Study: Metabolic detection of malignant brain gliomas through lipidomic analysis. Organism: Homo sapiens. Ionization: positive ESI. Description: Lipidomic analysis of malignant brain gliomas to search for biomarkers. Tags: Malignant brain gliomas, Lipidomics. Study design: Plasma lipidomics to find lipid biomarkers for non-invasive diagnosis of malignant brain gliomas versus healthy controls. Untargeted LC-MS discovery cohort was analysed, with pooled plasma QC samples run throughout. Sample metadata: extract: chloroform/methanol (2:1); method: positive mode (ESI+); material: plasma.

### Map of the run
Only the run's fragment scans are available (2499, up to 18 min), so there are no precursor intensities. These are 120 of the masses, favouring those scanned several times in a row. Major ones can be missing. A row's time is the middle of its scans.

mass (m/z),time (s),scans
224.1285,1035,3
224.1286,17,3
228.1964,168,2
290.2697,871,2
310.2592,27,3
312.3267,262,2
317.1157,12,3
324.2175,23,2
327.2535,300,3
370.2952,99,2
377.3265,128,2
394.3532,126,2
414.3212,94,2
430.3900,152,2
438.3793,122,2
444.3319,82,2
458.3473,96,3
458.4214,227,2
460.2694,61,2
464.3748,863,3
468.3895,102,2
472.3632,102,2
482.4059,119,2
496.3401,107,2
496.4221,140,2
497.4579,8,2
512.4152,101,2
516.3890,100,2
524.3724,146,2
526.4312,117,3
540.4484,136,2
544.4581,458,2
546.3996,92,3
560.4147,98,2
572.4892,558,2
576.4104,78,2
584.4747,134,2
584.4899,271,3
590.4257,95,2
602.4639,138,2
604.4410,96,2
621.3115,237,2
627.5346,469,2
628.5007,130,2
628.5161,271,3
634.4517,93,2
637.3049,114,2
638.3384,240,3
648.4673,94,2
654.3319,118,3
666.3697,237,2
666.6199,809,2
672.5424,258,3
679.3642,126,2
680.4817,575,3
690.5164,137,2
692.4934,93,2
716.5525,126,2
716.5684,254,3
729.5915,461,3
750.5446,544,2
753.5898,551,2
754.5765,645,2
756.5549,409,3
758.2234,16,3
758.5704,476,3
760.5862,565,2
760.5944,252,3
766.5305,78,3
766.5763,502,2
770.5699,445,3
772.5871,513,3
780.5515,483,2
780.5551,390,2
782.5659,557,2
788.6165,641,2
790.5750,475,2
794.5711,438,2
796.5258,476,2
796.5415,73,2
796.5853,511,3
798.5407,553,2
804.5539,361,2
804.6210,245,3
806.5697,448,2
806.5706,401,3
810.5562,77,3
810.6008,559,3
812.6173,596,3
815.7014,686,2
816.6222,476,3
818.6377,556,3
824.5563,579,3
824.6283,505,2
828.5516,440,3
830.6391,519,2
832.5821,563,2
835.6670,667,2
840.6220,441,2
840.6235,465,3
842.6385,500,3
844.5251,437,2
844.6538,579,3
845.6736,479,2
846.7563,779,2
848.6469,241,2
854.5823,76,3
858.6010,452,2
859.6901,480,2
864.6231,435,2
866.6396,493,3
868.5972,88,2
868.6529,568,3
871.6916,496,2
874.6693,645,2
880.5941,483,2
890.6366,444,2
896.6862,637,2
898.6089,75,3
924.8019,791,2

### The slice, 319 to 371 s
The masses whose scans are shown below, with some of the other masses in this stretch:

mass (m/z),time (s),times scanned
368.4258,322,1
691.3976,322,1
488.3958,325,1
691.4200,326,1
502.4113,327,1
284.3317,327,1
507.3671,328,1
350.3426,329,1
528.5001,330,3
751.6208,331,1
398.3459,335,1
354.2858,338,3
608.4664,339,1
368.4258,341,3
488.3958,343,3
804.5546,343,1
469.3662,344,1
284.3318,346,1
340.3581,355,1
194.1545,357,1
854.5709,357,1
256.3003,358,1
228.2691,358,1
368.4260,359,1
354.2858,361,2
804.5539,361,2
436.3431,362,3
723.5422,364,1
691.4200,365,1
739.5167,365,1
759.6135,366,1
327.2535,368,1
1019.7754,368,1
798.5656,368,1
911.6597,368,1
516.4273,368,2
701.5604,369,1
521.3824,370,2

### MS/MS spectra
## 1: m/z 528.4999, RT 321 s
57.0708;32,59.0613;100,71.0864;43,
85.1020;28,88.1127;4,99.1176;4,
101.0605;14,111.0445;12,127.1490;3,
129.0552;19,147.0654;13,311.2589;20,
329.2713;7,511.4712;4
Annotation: Ion C32H66NO4+, likely [M+NH4]+ of C32H62O4; structure open. Class: Fatty Acyls.
Possible structures for C32H62O4 [M+NH4]+ (probability): bis(11-methyldodecyl) hexanedioate, CC(C)CCCCCCCCCCOC(=O)CCCCC(=O)OCCCCCCCCCCC(C)C, p=0.16 | ditridecyl hexanedioate, CCCCCCCCCCCCCOC(=O)CCCCC(=O)OCCCCCCCCCCCCC, p=0.12 | not listed, p=0.72

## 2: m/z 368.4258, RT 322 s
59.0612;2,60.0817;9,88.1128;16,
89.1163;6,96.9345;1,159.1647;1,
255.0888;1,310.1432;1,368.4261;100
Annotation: Fragments: 88.1128 C5H14N+, 60.0817 C3H10N+. The ion is C25H54N+. Class: Organonitrogen compounds.
Possible structures for C25H54N [M]+ (probability): docosyl(trimethyl)azanium, CCCCCCCCCCCCCCCCCCCCCC[N+](C)(C)C, p=0.14 | diethyl-icosyl-methylazanium, CCCCCCCCCCCCCCCCCCCC[N+](C)(CC)CC, p=0.05 | not listed, p=0.81

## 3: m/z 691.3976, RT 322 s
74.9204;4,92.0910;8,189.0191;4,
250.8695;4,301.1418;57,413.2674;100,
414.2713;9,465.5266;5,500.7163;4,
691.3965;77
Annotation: Ranked ion formulas (unconfirmed): C38H60O9P+, score 0.15. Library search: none.

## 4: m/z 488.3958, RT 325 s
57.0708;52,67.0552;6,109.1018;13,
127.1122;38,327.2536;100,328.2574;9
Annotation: The ion is C27H54NO6+. Class: Glycerolipids.

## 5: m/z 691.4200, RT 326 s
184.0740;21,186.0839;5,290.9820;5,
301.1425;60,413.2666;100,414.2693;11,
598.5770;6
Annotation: Assigned product ions: 413.2666 C24H38NaO4+, 301.1425 C16H22NaO4+. Ion C40H60NaO8+, likely [M+Na]+ of C40H60O8; structure open.

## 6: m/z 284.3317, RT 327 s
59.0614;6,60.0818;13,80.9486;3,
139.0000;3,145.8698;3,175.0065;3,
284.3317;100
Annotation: The ion is C19H42N+.

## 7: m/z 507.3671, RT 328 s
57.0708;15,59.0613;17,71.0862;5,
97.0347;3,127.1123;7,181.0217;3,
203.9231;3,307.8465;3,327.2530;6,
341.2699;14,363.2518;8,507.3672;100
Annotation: The ion is C28H52NaO6+. Class: Glycerolipids.

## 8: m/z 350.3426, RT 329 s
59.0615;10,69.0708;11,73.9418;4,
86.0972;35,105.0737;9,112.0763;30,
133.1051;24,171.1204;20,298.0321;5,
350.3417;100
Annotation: Ion C23H44NO+, likely [M+H]+ of C23H43NO; structure open. Class: Piperidines.

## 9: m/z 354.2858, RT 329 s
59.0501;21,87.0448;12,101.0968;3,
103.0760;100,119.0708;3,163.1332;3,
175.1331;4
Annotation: Ion C17H40NO6+, likely [M+NH4]+ of C17H36O6; structure open. Class: Organooxygen compounds.
Possible structures for C17H36O6 [M+NH4]+ (probability): CCCCOCCOCCOCOCCOCCOCCCC, p=0.42 | not listed, p=0.58

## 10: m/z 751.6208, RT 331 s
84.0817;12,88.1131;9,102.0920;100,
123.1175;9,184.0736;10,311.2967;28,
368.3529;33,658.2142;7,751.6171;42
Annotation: Low-mass fragments fit 123.1175 C9H15+, 102.0920 C5H12NO+, 88.1131 C5H14N+, 84.0817 C5H10N+. Ranked ion formulas (unconfirmed): C44H83N2O7+, score 0.30. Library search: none.

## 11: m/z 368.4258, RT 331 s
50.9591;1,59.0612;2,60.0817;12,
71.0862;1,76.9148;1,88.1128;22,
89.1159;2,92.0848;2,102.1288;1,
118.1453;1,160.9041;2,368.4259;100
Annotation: Peaks explained: 102.1288 C6H16N+, 88.1128 C5H14N+, 71.0862 C5H11+, 60.0817 C3H10N+. The ion is C25H54N+. Class: Organonitrogen compounds.
Possible structures for C25H54N [M]+ (probability): docosyl(trimethyl)azanium, CCCCCCCCCCCCCCCCCCCCCC[N+](C)(C)C, p=0.14 | diethyl-icosyl-methylazanium, CCCCCCCCCCCCCCCCCCCC[N+](C)(CC)CC, p=0.05 | not listed, p=0.81

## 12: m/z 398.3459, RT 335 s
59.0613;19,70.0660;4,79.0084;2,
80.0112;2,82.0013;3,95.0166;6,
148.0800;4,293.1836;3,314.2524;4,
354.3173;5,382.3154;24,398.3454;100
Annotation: Low-mass fragments fit 70.0660 C4H8N+, 59.0613 C2H7N2+. No formula scored well. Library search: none.

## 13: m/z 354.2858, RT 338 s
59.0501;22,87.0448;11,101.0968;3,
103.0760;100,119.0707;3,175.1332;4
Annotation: Ion C17H40NO6+, likely [M+NH4]+ of C17H36O6; structure open. Class: Organooxygen compounds.
Possible structures for C17H36O6 [M+NH4]+ (probability): CCCCOCCOCCOCOCCOCCOCCCC, p=0.42 | not listed, p=0.58

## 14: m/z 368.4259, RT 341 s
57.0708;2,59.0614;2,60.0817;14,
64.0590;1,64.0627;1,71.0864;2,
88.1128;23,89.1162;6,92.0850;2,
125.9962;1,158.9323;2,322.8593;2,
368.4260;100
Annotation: Assigned ions: 88.1128 C5H14N+, 60.0817 C3H10N+. The ion is C25H54N+. Class: Organonitrogen compounds.
Possible structures for C25H54N [M]+ (probability): docosyl(trimethyl)azanium, CCCCCCCCCCCCCCCCCCCCCC[N+](C)(C)C, p=0.14 | diethyl-icosyl-methylazanium, CCCCCCCCCCCCCCCCCCCC[N+](C)(CC)CC, p=0.05 | not listed, p=0.81

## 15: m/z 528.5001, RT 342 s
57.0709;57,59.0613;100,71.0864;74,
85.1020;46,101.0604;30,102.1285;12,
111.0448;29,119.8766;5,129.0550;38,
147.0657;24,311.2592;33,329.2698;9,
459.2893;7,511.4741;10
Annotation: Ion C32H66NO4+, likely [M+NH4]+ of C32H62O4; structure open. Class: Fatty Acyls.
Possible structures for C32H62O4 [M+NH4]+ (probability): bis(11-methyldodecyl) hexanedioate, CC(C)CCCCCCCCCCOC(=O)CCCCC(=O)OCCCCCCCCCCC(C)C, p=0.16 | ditridecyl hexanedioate, CCCCCCCCCCCCCOC(=O)CCCCC(=O)OCCCCCCCCCCCCC, p=0.12 | not listed, p=0.72

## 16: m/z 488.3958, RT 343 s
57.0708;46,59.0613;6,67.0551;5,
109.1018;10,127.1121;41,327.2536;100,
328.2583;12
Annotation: Fragment formulas: 327.2536 C19H35O4+, 127.1121 C8H15O+, 57.0708 C4H9+. Tentative composition C27H54NO6+.

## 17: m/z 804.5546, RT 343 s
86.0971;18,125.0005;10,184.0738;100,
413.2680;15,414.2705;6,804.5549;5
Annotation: Peaks explained: 413.2680 C19H42O7P+, 184.0738 C5H15NO4P+, 125.0005 C2H6O4P+, 86.0971 C5H12N+. [M+H]+ of PC 38:7, C46H78NO8P (rule-based lipid annotation).

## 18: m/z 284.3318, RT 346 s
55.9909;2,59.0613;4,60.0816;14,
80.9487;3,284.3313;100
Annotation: The ion is C19H42N+. Class: Organonitrogen compounds.

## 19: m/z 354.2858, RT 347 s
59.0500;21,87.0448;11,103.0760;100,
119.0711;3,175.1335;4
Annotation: Ion C17H40NO6+, likely [M+NH4]+ of C17H36O6; structure open. Class: Organooxygen compounds.
Possible structures for C17H36O6 [M+NH4]+ (probability): CCCCOCCOCCOCOCCOCCOCCCC, p=0.42 | not listed, p=0.58

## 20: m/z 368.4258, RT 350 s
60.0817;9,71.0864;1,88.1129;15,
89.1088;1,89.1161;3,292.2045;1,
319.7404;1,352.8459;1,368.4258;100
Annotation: Fragment formulas: 88.1129 C5H14N+, 71.0864 C5H11+, 60.0817 C3H10N+. The ion is C25H54N+. Class: Organonitrogen compounds.
Possible structures for C25H54N [M]+ (probability): docosyl(trimethyl)azanium, CCCCCCCCCCCCCCCCCCCCCC[N+](C)(C)C, p=0.14 | diethyl-icosyl-methylazanium, CCCCCCCCCCCCCCCCCCCC[N+](C)(CC)CC, p=0.05 | not listed, p=0.81

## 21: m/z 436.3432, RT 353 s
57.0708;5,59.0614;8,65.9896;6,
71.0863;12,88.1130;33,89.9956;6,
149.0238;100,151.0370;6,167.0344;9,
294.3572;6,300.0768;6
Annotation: Fragments: 149.0238 C8H5O3+, 71.0863 C5H11+. The ion is C26H46NO4+. Class: Benzene and substituted derivatives.

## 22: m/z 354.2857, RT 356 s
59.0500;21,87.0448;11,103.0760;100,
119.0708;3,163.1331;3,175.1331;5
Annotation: Peaks explained: 175.1331 C9H19O3+, 103.0760 C5H11O2+, 87.0448 C4H7O2+, 59.0500 C3H7O+. Ion C17H40NO6+, likely [M+NH4]+ of C17H36O6; structure open. Class: Organooxygen compounds.
Possible structures for C17H36O6 [M+NH4]+ (probability): CCCCOCCOCCOCOCCOCCOCCCC, p=0.42 | not listed, p=0.58

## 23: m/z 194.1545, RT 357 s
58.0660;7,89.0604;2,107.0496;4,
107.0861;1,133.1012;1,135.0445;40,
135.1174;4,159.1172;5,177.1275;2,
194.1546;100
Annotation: Precursor loses H2O + NH3 to 159.1172. Assigned ions: 177.1275 C12H17O+, 159.1172 C12H15+, 135.1174 C10H15+, 107.0496 C7H7O+, 58.0660 C3H8N+. Ion C12H20NO+, likely [M+H]+ of C12H19NO; structure open.

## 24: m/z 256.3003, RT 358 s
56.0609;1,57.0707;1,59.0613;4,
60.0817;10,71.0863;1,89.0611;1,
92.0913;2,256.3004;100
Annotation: Assigned ions: 60.0817 C3H10N+, 57.0707 C4H9+. Ion C17H38N+, likely [M]+ of C17H38N; structure open. Class: Organonitrogen compounds.

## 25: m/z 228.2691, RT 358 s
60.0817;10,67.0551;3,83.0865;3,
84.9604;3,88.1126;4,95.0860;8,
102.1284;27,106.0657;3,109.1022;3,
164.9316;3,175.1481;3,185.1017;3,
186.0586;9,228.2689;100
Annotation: The ion is C15H34N+.

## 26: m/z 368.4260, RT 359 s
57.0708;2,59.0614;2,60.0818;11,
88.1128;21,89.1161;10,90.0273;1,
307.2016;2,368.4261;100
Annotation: The ion is C25H54N+. Class: Organonitrogen compounds.
Possible structures for C25H54N [M]+ (probability): docosyl(trimethyl)azanium, CCCCCCCCCCCCCCCCCCCCCC[N+](C)(C)C, p=0.14 | diethyl-icosyl-methylazanium, CCCCCCCCCCCCCCCCCCCC[N+](C)(CC)CC, p=0.05 | not listed, p=0.81

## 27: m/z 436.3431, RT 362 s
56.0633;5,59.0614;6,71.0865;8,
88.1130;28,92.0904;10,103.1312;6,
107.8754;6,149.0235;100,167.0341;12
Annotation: The ion is C26H46NO4+. Class: Benzene and substituted derivatives.

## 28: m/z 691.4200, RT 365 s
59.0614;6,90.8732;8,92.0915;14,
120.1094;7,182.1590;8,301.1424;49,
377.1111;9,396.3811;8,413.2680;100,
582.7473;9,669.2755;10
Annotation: Ranked ion formulas (unconfirmed): C35H64O11P+, score 0.18. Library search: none.

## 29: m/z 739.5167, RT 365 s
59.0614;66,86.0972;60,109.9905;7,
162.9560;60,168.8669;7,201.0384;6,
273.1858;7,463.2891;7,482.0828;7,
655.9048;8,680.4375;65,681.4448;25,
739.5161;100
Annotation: Low-mass fragments fit 86.0972 C5H12N+, 59.0614 C2H7N2+. No formula scored well. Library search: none.

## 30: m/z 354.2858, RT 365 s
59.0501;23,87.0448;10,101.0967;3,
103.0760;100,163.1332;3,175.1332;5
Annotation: Ion C17H40NO6+, likely [M+NH4]+ of C17H36O6; structure open. Class: Organooxygen compounds.
Possible structures for C17H36O6 [M+NH4]+ (probability): CCCCOCCOCCOCOCCOCCOCCCC, p=0.42 | not listed, p=0.58

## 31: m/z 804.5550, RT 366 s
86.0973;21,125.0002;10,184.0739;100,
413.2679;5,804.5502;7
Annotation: Assigned product ions: 184.0739 C5H15NO4P+, 86.0973 C5H12N+. [M+H]+ of PC 38:7, C46H78NO8P (rule-based lipid annotation). Sum composition; the individual chains are not resolved.

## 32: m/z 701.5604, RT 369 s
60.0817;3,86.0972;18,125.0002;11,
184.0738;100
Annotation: [M+H]+ of SM 34:2;O2, C39H77N2O6P (rule-based lipid annotation).

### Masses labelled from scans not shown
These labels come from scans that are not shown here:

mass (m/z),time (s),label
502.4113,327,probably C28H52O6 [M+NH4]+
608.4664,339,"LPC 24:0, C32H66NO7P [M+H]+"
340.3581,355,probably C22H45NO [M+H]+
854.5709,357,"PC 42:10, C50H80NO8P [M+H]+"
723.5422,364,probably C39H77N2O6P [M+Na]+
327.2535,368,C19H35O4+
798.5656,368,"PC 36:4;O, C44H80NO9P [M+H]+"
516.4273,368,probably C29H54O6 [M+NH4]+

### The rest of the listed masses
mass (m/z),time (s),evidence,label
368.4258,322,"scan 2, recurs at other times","C25H54N+ (perhaps background, or a peak's tail)"
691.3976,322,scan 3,unassigned
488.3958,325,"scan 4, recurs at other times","C27H54NO6+ (perhaps background, or a peak's tail)"
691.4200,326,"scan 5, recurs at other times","probably C40H60O8 [M+Na]+ (perhaps background, or a peak's tail)"
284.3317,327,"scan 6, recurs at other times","probably C19H42N+ (perhaps background, or a peak's tail)"
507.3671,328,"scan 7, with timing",probably [M+Na]+ of the molecule that gives 502.4113 (C28H52O6)
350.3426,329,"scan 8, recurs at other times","probably C23H43NO [M+H]+ (perhaps background, or a peak's tail)"
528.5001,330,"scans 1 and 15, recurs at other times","probably C32H62O4 [M+NH4]+ (perhaps background, or a peak's tail)"
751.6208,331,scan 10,unassigned
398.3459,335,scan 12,unassigned
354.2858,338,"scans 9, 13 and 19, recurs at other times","probably C17H36O6 [M+NH4]+ (perhaps background, or a peak's tail)"
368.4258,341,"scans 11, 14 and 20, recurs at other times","C25H54N+ (perhaps background, or a peak's tail)"
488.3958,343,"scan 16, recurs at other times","tentatively C27H54NO6+ (perhaps background, or a peak's tail)"
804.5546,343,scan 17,"PC 38:7, C46H78NO8P [M+H]+"
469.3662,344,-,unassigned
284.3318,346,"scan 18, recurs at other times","C19H42N+ (perhaps background, or a peak's tail)"
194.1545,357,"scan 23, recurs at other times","probably C12H19NO [M+H]+ (perhaps background, or a peak's tail)"
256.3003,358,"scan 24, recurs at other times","probably C17H38N [M]+ (perhaps background, or a peak's tail)"
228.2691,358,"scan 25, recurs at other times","C15H34N+ (perhaps background, or a peak's tail)"
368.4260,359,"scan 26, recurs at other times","C25H54N+ (perhaps background, or a peak's tail)"
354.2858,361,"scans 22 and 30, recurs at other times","probably C17H36O6 [M+NH4]+ (perhaps background, or a peak's tail)"
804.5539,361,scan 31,"PC 38:7, C46H78NO8P [M+H]+"
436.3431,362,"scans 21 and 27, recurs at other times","C26H46NO4+ (perhaps background, or a peak's tail)"
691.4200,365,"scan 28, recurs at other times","unassigned (perhaps background, or a peak's tail)"
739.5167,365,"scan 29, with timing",probably [M+K]+ of the molecule that gives 701.5604 (SM 34:2;O2)
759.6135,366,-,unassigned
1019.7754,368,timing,probably [2M+Na]+ of the molecule that gives 516.4273 (C29H54O6)
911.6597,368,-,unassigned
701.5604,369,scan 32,"SM 34:2;O2, C39H77N2O6P [M+H]+"
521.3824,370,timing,probably [M+Na]+ of the molecule that gives 516.4273 (C29H54O6)

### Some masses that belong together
- At 327 s, 2 masses probably come from one molecule, C28H52O6: 502.4113 [M+NH4]+ and 507.3671 [M+Na]+.
- At 368 s, 3 masses probably come from one molecule, C29H54O6: 516.4273 [M+NH4]+, 521.3824 [M+Na]+ and 1019.7754 [2M+Na]+.
- At 369 s, 2 masses probably come from one molecule, SM 34:2;O2 (C39H77N2O6P): 701.5604 [M+H]+ and 739.5167 [M+K]+.